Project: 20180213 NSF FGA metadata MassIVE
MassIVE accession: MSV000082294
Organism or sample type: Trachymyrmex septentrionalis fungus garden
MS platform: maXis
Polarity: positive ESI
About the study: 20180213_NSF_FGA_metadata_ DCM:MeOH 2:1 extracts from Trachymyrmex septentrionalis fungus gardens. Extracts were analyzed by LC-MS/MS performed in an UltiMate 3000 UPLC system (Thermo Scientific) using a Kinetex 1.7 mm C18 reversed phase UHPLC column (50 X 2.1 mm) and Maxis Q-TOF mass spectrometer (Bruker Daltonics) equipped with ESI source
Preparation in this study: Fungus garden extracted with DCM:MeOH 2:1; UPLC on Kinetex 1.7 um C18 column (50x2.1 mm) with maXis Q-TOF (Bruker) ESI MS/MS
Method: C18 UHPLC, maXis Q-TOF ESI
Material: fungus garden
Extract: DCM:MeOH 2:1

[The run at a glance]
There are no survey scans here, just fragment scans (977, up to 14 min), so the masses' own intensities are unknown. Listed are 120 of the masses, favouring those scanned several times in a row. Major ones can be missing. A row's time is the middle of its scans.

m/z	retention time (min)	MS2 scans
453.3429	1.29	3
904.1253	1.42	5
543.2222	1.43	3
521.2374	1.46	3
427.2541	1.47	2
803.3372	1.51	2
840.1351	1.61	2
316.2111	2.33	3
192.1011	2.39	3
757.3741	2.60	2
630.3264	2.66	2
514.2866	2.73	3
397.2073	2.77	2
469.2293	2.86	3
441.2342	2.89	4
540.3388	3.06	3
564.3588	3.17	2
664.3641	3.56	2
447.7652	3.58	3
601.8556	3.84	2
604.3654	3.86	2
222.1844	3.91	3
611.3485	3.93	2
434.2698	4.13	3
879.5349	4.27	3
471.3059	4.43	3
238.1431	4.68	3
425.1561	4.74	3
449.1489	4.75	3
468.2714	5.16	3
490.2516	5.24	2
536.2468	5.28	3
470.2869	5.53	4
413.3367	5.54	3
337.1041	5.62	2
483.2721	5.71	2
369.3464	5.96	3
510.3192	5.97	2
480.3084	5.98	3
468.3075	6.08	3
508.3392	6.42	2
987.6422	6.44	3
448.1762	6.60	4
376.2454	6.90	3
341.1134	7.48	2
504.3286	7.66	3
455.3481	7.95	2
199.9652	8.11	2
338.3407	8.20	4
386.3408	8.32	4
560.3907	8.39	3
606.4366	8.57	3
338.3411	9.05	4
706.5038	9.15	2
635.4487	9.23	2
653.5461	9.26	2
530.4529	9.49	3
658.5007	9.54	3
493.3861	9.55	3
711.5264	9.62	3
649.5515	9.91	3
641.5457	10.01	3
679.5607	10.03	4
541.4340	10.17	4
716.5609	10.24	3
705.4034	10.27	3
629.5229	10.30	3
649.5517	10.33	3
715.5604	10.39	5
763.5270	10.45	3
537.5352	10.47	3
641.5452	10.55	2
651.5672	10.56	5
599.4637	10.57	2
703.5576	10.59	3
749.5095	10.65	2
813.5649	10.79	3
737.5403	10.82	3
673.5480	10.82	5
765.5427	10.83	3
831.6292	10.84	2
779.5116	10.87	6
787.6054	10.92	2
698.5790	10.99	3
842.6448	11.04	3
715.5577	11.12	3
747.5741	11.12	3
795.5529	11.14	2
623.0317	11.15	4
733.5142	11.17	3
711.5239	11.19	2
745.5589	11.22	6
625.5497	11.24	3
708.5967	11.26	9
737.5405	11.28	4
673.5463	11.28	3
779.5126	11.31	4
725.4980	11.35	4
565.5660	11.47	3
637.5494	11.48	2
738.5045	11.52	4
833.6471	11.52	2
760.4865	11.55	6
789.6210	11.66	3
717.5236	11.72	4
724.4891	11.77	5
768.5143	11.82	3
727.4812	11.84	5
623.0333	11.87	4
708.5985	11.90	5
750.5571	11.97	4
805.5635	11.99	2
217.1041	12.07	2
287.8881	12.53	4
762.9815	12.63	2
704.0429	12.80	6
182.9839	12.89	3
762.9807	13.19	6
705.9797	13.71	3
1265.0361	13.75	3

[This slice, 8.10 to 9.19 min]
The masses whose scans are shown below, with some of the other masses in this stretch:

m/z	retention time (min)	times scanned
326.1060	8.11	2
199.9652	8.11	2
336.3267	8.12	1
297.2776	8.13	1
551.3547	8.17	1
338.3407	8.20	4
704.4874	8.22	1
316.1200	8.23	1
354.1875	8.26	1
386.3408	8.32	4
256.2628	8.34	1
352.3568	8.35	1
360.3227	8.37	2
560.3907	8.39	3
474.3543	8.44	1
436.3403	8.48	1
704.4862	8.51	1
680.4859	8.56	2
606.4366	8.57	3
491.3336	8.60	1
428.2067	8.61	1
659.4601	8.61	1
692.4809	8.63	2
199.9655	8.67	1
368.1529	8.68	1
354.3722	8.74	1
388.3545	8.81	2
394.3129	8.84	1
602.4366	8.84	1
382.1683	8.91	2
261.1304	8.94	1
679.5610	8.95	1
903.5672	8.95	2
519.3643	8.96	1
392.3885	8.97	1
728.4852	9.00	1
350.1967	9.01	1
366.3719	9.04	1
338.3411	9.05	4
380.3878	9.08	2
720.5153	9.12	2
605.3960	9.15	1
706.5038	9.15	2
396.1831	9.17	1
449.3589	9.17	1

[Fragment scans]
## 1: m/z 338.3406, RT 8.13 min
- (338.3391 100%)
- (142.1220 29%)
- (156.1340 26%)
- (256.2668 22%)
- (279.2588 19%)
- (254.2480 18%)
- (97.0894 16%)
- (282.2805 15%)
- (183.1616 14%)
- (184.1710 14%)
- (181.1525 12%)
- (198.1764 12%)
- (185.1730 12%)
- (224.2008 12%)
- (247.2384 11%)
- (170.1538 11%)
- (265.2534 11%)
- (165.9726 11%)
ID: Best ion formula, uncertain: C22H44NO+.

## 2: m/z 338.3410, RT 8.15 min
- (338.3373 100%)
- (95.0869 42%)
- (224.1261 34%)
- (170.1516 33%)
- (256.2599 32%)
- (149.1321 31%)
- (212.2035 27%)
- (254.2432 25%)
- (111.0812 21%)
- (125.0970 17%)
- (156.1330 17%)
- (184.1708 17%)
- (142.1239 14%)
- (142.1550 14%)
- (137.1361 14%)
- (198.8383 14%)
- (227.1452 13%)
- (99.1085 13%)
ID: By mass alone: 125.0970 C8H13O+, 111.0812 C7H11O+. No formula scored well. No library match.

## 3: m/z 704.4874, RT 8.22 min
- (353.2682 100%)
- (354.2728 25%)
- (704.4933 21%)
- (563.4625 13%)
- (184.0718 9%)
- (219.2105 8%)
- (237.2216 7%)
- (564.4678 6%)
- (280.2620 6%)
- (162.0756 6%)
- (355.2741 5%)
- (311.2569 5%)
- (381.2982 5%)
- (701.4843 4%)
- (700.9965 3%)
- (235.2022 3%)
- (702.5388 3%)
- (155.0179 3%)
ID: Best ion formula, uncertain: C37H71NO9P+. (p = 0.65). Class: Glycerophospholipids.
Annotated peaks:
  563.4625 C35H63O5+
  381.2982 C23H41O4+
  353.2682 C21H37O4+
  311.2569 C19H35O3+
  280.2620 C18H34NO+
  237.2216 C16H29O+
  219.2105 C16H27+
  184.0718 C5H15NO4P+
  162.0756 C6H12NO4+

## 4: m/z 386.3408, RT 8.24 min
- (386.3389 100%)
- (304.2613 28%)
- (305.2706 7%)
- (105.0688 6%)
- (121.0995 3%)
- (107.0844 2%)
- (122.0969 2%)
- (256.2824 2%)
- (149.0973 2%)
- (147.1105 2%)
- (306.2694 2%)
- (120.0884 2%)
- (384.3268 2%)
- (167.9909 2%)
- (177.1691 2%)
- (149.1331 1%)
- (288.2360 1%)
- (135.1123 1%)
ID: Best ion formula, uncertain: C26H44NO+. (p = 0.69).
Annotated peaks:
  386.3389 C26H44NO+ (precursor)
  304.2613 C20H34NO+
  149.1331 C11H17+
  122.0969 C8H12N+
  107.0844 C8H11+
  105.0688 C8H9+

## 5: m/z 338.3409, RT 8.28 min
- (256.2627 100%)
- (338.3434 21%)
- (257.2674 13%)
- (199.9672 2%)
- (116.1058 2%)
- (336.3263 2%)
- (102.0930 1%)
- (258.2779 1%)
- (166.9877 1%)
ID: [M+H]+ of C22H43NO; a weak lead is N-cyclohexylhexadecanamide, CCCCCCCCCCCCCCCC(=O)NC1CCCCC1 or something close to it. (p = 0.52).
Annotated peaks:
  338.3434 C22H44NO+ (precursor)
  256.2627 C16H34NO+
Ranked candidates for C22H43NO [M+H]+:
  N-cyclohexylhexadecanamide, CCCCCCCCCCCCCCCC(=O)NC1CCCCC1, p=0.43
  something else, p=0.57

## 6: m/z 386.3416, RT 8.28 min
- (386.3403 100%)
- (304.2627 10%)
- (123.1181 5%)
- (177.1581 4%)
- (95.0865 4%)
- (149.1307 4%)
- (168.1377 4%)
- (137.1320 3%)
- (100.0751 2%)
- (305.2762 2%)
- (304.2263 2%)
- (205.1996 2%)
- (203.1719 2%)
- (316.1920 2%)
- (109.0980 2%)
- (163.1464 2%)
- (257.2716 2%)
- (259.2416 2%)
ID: Best ion formula, uncertain: C26H44NO+.

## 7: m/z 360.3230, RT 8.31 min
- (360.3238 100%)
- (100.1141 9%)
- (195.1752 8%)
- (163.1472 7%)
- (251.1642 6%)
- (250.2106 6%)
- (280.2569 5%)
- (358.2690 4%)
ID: The ion is C22H43NNaO+. Another ion of the same compound would help confirm this.

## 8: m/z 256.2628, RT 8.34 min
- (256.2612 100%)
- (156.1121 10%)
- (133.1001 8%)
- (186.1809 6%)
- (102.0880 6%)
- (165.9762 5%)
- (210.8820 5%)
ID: The ion is C16H34NO+. Possibly formed in the source.

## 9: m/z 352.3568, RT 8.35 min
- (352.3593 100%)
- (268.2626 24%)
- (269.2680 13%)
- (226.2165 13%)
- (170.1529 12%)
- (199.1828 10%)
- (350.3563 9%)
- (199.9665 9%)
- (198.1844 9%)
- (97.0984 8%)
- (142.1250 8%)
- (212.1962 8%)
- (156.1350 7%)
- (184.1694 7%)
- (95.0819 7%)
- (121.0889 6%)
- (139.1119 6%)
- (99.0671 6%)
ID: [M+H]+ of C23H45NO; a weak lead is amylamine-C18:1, CCCCCCCCC=CCCCCCCCC(=O)NCCCCC or something close to it.

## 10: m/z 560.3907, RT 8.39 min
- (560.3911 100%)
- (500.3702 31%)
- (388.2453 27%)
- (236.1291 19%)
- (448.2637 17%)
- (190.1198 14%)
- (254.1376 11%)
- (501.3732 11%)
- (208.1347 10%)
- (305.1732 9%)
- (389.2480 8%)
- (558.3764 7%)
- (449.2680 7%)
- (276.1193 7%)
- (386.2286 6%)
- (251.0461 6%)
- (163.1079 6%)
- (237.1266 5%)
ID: C31H55NNaO6+; most likely C31H55NO6 as [M+Na]+. No structure assigned. (p = 0.82).
Annotated peaks:
  560.3911 C31H55NNaO6+ (precursor)
  500.3702 C29H51NNaO4+
  448.2637 C23H39NNaO6+
  388.2453 C21H35NNaO4+
  386.2286 C21H33NNaO4+
  276.1193 C13H19NNaO4+
  237.1266 C17H17O+
  236.1291 C13H18NO3+
  190.1198 C10H17NNaO+
  163.1079 C9H16NaO+

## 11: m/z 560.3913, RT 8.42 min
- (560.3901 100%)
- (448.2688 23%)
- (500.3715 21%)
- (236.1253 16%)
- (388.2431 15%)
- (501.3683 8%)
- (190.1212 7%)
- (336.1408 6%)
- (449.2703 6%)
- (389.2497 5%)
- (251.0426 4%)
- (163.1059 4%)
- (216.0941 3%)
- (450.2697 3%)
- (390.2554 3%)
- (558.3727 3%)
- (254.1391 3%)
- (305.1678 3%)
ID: C31H55NNaO6+; most likely C31H55NO6 as [M+Na]+. No structure assigned. (p = 0.80).
Annotated peaks:
  560.3901 C31H55NNaO6+ (precursor)
  448.2688 C23H39NNaO6+
  388.2431 C21H35NNaO4+
  336.1408 C15H23NNaO6+
  254.1391 C13H20NO4+
  236.1253 C11H19NNaO3+

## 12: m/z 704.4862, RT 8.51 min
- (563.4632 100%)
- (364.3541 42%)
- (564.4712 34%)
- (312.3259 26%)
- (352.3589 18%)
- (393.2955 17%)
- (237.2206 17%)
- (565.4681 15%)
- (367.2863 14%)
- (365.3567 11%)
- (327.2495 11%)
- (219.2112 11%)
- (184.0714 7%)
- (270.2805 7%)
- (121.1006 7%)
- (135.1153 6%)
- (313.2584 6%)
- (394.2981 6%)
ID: The ion is C37H71NO9P+. (p = 0.97). Class: Glycerophospholipids.
Annotated peaks:
  564.4712 C31H67NO5P+
  563.4632 C35H63O5+
  364.3541 C24H46NO+
  352.3589 C23H46NO+
  327.2495 C19H35O4+
  312.3259 C20H42NO+
  270.2805 C17H36NO+
  237.2206 C16H29O+
  219.2112 C16H27+
  184.0714 C5H15NO4P+
  135.1153 C10H15+
  121.1006 C9H13+

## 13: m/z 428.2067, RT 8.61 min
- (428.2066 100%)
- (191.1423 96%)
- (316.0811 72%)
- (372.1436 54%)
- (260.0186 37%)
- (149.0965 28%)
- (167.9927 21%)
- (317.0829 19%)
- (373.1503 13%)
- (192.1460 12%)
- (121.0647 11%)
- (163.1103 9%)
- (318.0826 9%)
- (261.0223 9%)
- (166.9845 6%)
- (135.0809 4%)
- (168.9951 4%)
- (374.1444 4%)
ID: C25H34NOS2+; most likely C25H33NOS2 as [M+H]+. No structure assigned. (p = 0.93).
Annotated peaks:
  428.2066 C25H34NOS2+ (precursor)
  372.1436 C21H26NOS2+
  316.0811 C17H18NOS2+
  260.0186 C13H10NOS2+
  191.1423 C13H19O+
  167.9927 C7H6NS2+
  163.1103 C11H15O+
  149.0965 C10H13O+
  135.0809 C9H11O+
  121.0647 C8H9O+

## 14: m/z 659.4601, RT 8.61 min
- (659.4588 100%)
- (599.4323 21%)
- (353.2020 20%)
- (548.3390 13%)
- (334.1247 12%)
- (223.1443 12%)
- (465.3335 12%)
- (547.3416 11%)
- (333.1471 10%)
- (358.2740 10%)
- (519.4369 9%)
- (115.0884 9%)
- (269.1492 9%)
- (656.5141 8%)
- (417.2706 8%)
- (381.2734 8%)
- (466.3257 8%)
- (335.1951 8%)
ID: Best ion formula, uncertain: C36H64N2NaO7+. The call may need more than this one scan. (p = 0.68).
Annotated peaks:
  659.4588 C36H64N2NaO7+ (precursor)
  358.2740 C23H36NO2+

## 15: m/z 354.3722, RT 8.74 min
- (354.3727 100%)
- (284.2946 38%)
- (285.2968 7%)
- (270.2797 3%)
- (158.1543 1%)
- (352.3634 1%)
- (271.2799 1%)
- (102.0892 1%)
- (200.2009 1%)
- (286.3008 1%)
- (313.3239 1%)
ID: C23H48NO+; most likely C23H47NO as [M+H]+. No structure assigned. (p = 0.99).
Annotated peaks:
  354.3727 C23H48NO+ (precursor)
  284.2946 C18H38NO+
  270.2797 C17H36NO+
Ranked candidates for C23H47NO [M+H]+:
  CCCCCCCCCCCCCCCCCC(=O)NCC(C)CC (in silico), p=0.12
  amylamine-C18:0, CCCCCCCCCCCCCCCCCC(=O)NCCCCC, p=0.07
  N-(3-methylbutyl)octadecanamide, CCCCCCCCCCCCCCCCCC(=O)NCCC(C)C, p=0.03
  something else, p=0.78

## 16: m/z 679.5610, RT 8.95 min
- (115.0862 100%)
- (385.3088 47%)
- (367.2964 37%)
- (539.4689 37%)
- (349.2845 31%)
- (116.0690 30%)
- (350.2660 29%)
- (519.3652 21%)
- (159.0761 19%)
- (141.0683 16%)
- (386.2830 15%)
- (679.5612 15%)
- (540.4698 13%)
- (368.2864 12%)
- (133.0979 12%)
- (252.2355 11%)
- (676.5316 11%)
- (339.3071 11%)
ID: By mass alone: 116.0690 C5H10NO2+, 115.0862 C5H11N2O+. No formula scored well. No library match.

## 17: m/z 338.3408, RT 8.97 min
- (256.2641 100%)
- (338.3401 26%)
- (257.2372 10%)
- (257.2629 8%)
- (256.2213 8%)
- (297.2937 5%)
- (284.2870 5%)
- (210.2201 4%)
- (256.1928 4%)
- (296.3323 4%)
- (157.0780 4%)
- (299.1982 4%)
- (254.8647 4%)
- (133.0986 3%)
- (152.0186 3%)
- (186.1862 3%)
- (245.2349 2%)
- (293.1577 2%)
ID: C22H44NO+; most likely C22H43NO as [M+H]+. No structure assigned. A better scan would help confirm this. (p = 0.75).
Annotated peaks:
  338.3401 C22H44NO+ (precursor)
  256.2641 C16H34NO+
  210.2201 C14H28N+

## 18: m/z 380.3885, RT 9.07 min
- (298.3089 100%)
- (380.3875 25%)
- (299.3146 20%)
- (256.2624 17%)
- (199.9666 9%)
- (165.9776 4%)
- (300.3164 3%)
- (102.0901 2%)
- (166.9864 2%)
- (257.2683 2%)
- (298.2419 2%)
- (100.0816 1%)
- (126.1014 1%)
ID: C25H50NO+; most likely C25H49NO as [M+H]+. No structure assigned. (p = 0.72).
Annotated peaks:
  380.3875 C25H50NO+ (precursor)
  298.3089 C19H40NO+
  256.2624 C16H34NO+

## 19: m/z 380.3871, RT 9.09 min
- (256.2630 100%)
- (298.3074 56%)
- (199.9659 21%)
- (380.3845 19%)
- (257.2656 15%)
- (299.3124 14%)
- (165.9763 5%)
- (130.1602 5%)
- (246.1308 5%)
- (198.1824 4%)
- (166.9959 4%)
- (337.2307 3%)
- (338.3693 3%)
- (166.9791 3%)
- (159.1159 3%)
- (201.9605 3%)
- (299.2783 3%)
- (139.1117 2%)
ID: C25H50NO+; most likely C25H49NO as [M+H]+. No structure assigned. (p = 0.76).
Annotated peaks:
  380.3845 C25H50NO+ (precursor)
  298.3074 C19H40NO+
  256.2630 C16H34NO+
Ranked candidates for C25H49NO [M+H]+:
  CCCCCCCCCCCCCCCC(=O)N(C(C)C)C1CCCCC1 (in silico), p=0.16
  something else, p=0.84

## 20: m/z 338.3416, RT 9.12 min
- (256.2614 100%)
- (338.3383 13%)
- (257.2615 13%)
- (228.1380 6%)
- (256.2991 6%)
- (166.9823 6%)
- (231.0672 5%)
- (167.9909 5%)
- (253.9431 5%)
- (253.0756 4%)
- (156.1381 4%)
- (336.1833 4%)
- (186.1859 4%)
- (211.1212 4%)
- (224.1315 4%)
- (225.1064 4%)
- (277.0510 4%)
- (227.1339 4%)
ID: C22H44NO+; most likely C22H43NO as [M+H]+. No structure assigned. (p = 0.75).
Annotated peaks:
  338.3383 C22H44NO+ (precursor)
  256.2991 C17H38N+
  256.2614 C16H34NO+

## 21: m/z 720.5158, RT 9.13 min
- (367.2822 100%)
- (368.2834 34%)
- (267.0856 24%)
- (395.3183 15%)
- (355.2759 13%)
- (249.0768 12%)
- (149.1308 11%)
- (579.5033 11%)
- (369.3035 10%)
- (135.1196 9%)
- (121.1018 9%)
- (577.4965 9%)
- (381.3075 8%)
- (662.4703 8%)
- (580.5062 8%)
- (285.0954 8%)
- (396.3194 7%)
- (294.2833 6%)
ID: By mass alone: 121.1018 C9H13+. No formula scored well. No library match.

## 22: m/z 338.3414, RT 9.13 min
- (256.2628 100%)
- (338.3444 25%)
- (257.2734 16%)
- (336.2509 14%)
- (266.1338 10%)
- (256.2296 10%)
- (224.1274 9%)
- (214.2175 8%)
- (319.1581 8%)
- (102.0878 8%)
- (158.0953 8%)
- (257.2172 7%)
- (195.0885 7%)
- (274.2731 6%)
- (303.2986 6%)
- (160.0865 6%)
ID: Likely N-cyclohexylhexadecanamide, CCCCCCCCCCCCCCCC(=O)NC1CCCCC1 or a close isomer (C22H43NO, [M+H]+). A better scan would help confirm this. (p = 0.70).
Annotated peaks:
  338.3444 C22H44NO+ (precursor)
  256.2628 C16H34NO+
  214.2175 C13H28NO+

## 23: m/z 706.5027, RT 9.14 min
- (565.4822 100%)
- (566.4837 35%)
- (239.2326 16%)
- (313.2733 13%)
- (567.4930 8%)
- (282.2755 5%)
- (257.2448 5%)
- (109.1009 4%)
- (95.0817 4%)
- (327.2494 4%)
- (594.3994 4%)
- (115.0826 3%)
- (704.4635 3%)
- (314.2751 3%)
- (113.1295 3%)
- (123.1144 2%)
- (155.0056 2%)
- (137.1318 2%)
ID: The ion is C37H73NO9P+. (p = 0.94).
Annotated peaks:
  565.4822 C35H65O5+
  313.2733 C19H37O3+
  257.2448 C16H33O2+
  109.1009 C8H13+

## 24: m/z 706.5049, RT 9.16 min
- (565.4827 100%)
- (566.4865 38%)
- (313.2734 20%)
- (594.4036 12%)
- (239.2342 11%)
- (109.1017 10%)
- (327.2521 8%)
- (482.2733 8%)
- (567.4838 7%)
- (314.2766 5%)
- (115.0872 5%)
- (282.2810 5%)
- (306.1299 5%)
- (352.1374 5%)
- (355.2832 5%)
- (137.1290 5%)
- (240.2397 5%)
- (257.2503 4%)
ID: [M+H]+ of C37H72NO9P; a weak lead is CCCCCCCCCCCCCCCC(=O)NCCOP(=O)(O)OCC(COC(=O)CCCCC)OC(=O)CCCCCCCCC or something close to it. (p = 0.52).
Annotated peaks:
  565.4827 C35H65O5+
  355.2832 C21H39O4+
  327.2521 C19H35O4+
  313.2734 C19H37O3+
  306.1299 C9H25NO8P+
  109.1017 C8H13+

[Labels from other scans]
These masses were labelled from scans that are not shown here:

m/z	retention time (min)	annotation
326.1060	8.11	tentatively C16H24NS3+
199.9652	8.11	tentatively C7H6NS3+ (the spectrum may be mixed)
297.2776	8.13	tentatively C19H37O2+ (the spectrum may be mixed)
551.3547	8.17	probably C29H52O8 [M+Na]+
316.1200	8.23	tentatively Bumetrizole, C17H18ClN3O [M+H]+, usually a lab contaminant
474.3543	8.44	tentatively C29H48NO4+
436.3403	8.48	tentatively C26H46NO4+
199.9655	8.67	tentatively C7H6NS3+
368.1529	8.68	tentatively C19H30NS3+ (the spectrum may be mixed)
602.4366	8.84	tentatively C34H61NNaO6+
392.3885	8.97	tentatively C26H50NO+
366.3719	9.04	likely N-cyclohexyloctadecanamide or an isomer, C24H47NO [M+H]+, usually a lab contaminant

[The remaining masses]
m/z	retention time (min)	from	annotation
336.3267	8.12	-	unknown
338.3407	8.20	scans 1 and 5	tentatively N-cyclohexylhexadecanamide or an isomer, C22H43NO [M+H]+, usually a lab contaminant
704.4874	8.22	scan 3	tentatively C37H71NO9P+
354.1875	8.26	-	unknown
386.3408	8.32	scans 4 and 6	tentatively C26H44NO+
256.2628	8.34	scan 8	probably C16H34NO+
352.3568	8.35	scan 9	tentatively amylamine-C18:1 or an isomer, C23H45NO [M+H]+, usually a lab contaminant
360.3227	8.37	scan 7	probably C22H43NNaO+
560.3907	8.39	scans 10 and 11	probably C31H55NO6 [M+Na]+
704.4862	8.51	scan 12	C37H71NO9P+
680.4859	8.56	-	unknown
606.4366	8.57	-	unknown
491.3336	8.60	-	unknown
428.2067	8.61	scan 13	probably C25H33NOS2 [M+H]+
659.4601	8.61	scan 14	tentatively C36H64N2NaO7+
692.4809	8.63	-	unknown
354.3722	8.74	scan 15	probably C23H47NO [M+H]+
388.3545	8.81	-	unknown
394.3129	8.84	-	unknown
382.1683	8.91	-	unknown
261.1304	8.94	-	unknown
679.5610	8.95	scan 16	unknown
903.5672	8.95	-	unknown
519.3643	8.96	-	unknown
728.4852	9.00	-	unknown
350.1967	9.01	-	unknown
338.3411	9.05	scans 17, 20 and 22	likely N-cyclohexylhexadecanamide or an isomer, C22H43NO [M+H]+, usually a lab contaminant
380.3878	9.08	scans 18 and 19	probably C25H49NO [M+H]+
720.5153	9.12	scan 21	unknown
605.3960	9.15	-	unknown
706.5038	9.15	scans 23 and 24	tentatively CCCCCCCCCCCCCCCC(=O)NCCOP(=O)(O)OCC(COC(=O)CCCCC)OC(=O)CCCCCCCCC or an isomer, C37H72NO9P [M+H]+
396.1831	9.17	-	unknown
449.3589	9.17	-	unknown